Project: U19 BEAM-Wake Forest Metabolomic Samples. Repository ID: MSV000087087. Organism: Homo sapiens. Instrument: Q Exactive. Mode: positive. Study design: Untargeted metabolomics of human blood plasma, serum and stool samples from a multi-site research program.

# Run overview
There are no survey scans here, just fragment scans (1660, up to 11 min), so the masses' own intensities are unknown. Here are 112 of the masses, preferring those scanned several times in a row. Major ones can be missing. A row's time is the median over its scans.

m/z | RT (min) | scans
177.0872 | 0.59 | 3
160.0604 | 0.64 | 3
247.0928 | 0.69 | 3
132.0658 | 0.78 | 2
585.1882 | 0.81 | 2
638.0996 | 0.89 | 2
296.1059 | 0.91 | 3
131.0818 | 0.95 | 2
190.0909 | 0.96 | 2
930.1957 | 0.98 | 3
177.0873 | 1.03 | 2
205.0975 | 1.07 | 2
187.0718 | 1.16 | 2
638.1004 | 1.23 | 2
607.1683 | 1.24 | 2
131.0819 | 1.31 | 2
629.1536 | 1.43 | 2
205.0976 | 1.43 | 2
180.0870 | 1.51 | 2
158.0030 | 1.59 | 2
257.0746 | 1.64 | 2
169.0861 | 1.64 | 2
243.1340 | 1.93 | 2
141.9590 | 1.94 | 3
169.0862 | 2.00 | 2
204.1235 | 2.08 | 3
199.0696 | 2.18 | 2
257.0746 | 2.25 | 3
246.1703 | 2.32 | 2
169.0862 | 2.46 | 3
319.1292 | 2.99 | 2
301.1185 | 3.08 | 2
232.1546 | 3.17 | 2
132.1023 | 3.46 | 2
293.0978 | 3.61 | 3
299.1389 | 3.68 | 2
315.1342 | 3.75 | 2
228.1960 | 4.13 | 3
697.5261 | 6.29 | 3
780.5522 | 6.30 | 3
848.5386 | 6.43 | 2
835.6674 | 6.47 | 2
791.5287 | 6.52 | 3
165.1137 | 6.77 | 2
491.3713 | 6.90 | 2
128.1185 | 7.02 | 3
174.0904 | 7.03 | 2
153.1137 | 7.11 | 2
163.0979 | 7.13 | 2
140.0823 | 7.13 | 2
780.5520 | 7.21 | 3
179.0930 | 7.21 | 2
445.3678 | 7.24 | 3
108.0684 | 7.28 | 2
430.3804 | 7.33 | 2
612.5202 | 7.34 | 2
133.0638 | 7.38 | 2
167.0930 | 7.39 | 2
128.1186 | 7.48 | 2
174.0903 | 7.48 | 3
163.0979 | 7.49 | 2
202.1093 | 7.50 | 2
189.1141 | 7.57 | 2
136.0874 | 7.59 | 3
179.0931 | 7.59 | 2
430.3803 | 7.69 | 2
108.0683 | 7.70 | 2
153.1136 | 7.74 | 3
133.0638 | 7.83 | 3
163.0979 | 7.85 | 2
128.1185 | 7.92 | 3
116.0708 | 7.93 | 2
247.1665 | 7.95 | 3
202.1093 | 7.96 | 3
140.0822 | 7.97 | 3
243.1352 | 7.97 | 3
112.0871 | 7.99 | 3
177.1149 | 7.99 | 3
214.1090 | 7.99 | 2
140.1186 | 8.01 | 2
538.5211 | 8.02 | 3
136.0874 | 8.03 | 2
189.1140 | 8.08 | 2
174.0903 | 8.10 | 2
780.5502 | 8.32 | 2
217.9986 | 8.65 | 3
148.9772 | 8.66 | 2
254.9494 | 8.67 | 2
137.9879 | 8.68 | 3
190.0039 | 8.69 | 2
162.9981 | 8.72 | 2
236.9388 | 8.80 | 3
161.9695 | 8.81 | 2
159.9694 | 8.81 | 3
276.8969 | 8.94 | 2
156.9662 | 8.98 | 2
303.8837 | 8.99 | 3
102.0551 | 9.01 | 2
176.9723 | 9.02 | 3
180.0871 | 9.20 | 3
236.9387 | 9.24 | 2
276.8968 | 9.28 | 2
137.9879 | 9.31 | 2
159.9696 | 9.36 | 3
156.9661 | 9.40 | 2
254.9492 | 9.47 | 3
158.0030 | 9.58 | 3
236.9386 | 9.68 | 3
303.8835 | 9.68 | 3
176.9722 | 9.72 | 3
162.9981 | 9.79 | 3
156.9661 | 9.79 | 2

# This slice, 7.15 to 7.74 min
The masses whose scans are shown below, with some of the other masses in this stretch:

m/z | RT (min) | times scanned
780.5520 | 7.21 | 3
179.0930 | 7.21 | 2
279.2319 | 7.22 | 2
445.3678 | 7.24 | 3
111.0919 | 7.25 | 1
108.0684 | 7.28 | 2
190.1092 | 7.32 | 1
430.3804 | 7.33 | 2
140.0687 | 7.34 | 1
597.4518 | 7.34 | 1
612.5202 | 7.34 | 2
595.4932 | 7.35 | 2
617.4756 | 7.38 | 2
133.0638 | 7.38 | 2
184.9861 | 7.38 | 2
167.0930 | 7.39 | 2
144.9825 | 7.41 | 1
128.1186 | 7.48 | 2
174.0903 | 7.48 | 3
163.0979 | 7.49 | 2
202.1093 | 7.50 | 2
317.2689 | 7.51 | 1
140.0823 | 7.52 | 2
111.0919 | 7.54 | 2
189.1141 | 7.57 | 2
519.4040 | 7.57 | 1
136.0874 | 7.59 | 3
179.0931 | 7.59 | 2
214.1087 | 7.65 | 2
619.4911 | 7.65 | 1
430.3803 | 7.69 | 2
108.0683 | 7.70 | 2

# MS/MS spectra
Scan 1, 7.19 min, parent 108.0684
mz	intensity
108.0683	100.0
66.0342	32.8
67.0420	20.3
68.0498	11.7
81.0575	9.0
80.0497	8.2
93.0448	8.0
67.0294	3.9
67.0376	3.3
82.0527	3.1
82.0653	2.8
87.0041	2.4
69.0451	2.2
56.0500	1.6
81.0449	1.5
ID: Precursor loses HCN to 81.0575. Small ions: 93.0448 C5H5N2+, 80.0497 C5H6N+, 69.0451 C3H5N2+, 68.0498 C4H6N+, 67.0294 C3H3N2+, 66.0342 C4H4N+.

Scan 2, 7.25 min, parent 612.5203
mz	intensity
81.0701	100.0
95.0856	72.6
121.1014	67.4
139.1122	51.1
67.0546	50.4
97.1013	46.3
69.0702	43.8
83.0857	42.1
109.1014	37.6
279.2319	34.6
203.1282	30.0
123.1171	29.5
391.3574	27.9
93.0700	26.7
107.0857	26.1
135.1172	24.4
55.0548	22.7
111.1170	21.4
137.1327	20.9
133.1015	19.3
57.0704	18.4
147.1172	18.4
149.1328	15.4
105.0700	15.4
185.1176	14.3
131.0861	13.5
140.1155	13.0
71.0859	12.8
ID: Likely the lipid FA 36:3;O4 (C36H66O6, [M+NH4]+).
Peaks: 55.0548 C4H7+ | 57.0704 C4H9+ | 67.0546 C5H7+ | 69.0702 C5H9+ | 71.0859 C5H11+ | 81.0701 C6H9+ | 83.0857 C6H11+ | 93.0700 C7H9+ | 95.0856 C7H11+ | 97.1013 C7H13+ | 105.0700 C8H9+ | 107.0857 C8H11+ | 109.1014 C8H13+ | 111.1170 C8H15+ | 121.1014 C9H13+ | 123.1171 C9H15+ | 131.0861 C10H11+ | 133.1015 C10H13+ | 135.1172 C10H15+ | 137.1327 C10H17+ | 139.1122 C9H15O+ | 147.1172 C11H15+ | 149.1328 C11H17+ | 185.1176 C10H17O3+ | 203.1282 C10H19O4+ | 279.2319 C18H31O2+ | 391.3574 C26H47O2+

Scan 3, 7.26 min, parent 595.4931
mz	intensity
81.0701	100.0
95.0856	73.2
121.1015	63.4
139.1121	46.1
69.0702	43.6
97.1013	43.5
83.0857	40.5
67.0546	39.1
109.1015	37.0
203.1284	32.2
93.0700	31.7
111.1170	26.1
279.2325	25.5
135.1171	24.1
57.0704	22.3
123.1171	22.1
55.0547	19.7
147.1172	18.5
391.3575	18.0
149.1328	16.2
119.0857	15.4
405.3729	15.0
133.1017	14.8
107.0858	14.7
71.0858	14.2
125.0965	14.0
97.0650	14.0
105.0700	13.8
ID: Elutes with scan 2, and together they fit one molecule, C36H66O6, as [M+NH4]+ there and [M+H]+ here. That would make the ion C36H67O6+.
Peaks: 55.0547 C4H7+ | 57.0704 C4H9+ | 67.0546 C5H7+ | 69.0702 C5H9+ | 71.0858 C5H11+ | 81.0701 C6H9+ | 83.0857 C6H11+ | 93.0700 C7H9+ | 95.0856 C7H11+ | 97.0650 C6H9O+ | 97.1013 C7H13+ | 105.0700 C8H9+ | 107.0858 C8H11+ | 109.1015 C8H13+ | 111.1170 C8H15+ | 119.0857 C9H11+ | 121.1015 C9H13+ | 123.1171 C9H15+ | 125.0965 C8H13O+ | 133.1017 C10H13+ | 135.1171 C10H15+ | 139.1121 C9H15O+ | 147.1172 C11H15+ | 149.1328 C11H17+ | 203.1284 C10H19O4+ | 279.2325 C18H31O2+ | 391.3575 C26H47O2+ | 405.3729 C27H49O2+ (loss of C9H18O4)

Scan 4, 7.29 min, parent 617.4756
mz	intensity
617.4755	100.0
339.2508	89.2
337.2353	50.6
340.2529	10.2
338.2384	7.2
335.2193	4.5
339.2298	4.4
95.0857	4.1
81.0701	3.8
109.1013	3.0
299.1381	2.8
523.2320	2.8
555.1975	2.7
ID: Appears at about the same time as scan 2, and together they fit one molecule, C36H66O6, as [M+NH4]+ there and [M+Na]+ here. The ion is then C36H66NaO6+.
Peaks: 81.0701 C6H9+ | 95.0857 C7H11+ | 335.2193 C18H32NaO4+ | 337.2353 C18H34NaO4+ | 339.2508 C18H36NaO4+ | 617.4755 precursor

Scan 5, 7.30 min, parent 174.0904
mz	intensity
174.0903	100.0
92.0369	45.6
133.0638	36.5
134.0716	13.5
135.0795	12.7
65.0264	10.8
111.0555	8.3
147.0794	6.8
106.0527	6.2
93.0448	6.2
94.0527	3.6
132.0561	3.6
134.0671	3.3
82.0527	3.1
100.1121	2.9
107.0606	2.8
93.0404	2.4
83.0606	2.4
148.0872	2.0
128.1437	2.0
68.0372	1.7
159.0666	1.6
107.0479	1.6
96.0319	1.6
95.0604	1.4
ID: Precursor loses HCN to 147.0794. Small ions: 134.0716 C7H8N3+, 132.0561 C7H6N3+, 107.0606 C6H7N2+, 100.1121 C6H14N+.

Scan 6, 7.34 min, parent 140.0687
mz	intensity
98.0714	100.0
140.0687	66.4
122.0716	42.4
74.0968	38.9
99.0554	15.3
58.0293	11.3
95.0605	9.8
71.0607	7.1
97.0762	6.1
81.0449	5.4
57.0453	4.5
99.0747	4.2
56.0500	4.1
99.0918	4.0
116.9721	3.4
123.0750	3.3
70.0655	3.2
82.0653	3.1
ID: Small ions: 99.0554 C4H7N2O+, 98.0714 C4H8N3+, 95.0605 C5H7N2+, 81.0449 C4H5N2+, 71.0607 C3H7N2+, 58.0293 C2H4NO+.

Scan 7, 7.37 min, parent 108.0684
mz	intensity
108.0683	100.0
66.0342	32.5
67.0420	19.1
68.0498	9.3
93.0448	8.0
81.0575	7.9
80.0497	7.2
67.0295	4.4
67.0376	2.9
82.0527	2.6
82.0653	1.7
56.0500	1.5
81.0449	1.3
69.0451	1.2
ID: Precursor loses HCN to 81.0575. Small ions: 93.0448 C5H5N2+, 80.0497 C5H6N+, 68.0498 C4H6N+, 67.0295 C3H3N2+, 66.0342 C4H4N+.

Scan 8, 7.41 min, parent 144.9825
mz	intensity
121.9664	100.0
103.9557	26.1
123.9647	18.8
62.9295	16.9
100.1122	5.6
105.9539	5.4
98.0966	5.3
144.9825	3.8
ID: Likely inorganic or metal-containing ion.

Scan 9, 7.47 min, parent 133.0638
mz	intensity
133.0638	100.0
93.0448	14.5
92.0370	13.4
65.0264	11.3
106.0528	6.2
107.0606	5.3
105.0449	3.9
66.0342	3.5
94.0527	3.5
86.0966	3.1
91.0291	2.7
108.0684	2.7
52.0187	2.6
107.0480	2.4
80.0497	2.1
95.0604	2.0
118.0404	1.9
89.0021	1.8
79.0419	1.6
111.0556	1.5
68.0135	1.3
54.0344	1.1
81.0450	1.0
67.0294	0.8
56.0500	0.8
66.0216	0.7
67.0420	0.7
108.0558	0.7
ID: Precursor loses HCN to 106.0528. Small ions: 118.0404 C6H4N3+, 105.0449 C6H5N2+, 93.0448 C5H5N2+, 91.0291 C5H3N2+, 86.0966 C5H12N+, 67.0294 C3H3N2+, 66.0342 C4H4N+, 56.0500 C3H6N+. Possible markers: 86.0966 (leucine or isoleucine immonium).

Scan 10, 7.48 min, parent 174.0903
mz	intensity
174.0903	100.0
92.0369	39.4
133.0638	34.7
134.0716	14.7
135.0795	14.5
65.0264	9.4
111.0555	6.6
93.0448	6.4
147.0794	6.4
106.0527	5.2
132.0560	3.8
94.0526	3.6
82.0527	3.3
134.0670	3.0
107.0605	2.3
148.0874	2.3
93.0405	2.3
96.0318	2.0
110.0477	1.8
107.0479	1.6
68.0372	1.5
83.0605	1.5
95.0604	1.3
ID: Precursor loses HCN to 147.0794. Small ions: 134.0716 C7H8N3+, 132.0560 C7H6N3+, 107.0605 C6H7N2+.

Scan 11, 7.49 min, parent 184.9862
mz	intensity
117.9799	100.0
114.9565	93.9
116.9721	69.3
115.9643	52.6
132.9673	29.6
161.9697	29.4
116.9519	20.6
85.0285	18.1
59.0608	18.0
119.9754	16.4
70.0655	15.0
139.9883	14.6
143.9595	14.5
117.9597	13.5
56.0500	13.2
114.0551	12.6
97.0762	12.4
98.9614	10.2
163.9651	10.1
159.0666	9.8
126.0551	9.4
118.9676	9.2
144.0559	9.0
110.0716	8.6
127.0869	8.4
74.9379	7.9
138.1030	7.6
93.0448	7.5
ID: Likely inorganic or metal-containing ion.

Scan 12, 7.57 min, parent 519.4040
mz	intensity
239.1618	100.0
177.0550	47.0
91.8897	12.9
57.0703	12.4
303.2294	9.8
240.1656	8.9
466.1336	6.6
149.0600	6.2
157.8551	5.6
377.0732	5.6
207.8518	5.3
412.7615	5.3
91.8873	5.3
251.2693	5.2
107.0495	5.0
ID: Small ions: 107.0495 C7H7O+, 57.0703 C4H9+.

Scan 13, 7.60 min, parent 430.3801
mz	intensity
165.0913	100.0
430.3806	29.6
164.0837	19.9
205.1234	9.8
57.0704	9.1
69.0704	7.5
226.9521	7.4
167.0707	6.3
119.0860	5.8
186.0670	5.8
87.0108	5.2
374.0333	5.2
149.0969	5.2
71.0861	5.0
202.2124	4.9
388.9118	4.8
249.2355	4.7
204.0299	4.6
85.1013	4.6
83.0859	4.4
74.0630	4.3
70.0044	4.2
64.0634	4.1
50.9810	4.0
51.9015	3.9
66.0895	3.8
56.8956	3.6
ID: Small ions: 167.0707 C9H11O3+, 149.0969 C10H13O+, 119.0860 C9H11+, 69.0704 C5H9+, 57.0704 C4H9+.

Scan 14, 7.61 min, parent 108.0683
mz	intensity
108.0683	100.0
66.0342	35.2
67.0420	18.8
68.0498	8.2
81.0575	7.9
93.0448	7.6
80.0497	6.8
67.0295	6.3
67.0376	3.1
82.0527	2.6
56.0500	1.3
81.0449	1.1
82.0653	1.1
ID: Precursor loses HCN to 81.0575. Small ions: 93.0448 C5H5N2+, 80.0497 C5H6N+, 68.0498 C4H6N+, 67.0295 C3H3N2+, 66.0342 C4H4N+.

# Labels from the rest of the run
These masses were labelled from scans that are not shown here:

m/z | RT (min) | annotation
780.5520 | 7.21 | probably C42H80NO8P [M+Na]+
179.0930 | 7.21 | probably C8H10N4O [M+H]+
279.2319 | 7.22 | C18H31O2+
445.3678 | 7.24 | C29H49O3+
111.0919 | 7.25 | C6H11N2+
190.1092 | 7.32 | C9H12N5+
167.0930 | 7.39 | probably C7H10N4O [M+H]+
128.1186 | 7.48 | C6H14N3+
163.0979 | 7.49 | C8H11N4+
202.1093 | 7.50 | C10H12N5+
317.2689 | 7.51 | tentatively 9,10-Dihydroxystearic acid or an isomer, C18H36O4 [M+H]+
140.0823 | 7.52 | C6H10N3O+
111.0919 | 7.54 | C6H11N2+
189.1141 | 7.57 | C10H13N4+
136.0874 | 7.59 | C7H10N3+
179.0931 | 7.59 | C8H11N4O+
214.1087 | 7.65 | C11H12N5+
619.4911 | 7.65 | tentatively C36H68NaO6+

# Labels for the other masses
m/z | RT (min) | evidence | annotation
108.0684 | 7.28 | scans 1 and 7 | no label
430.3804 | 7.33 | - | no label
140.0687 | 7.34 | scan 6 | no label
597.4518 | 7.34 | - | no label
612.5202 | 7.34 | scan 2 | likely FA 36:3;O4, C36H66O6 [M+NH4]+
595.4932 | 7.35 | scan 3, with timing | probably [M+H]+ of the molecule that gives 612.5202 (likely FA 36:3;O4)
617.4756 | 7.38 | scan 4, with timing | probably [M+Na]+ of the molecule that gives 612.5202 (likely FA 36:3;O4)
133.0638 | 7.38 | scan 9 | no label
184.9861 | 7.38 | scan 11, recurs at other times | probably an inorganic or metal-containing ion (perhaps background, or a peak's tail)
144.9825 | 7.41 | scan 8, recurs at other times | probably an inorganic or metal-containing ion (perhaps background, or a peak's tail)
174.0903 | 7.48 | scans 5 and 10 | no label
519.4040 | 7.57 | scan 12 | no label
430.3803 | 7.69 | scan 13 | no label
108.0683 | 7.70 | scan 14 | no label

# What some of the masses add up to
- At 7.34 min, 3 masses probably come from one molecule, likely FA 36:3;O4 (C36H66O6): 612.5202 [M+NH4]+, 595.4932 [M+H]+ and 617.4756 [M+Na]+.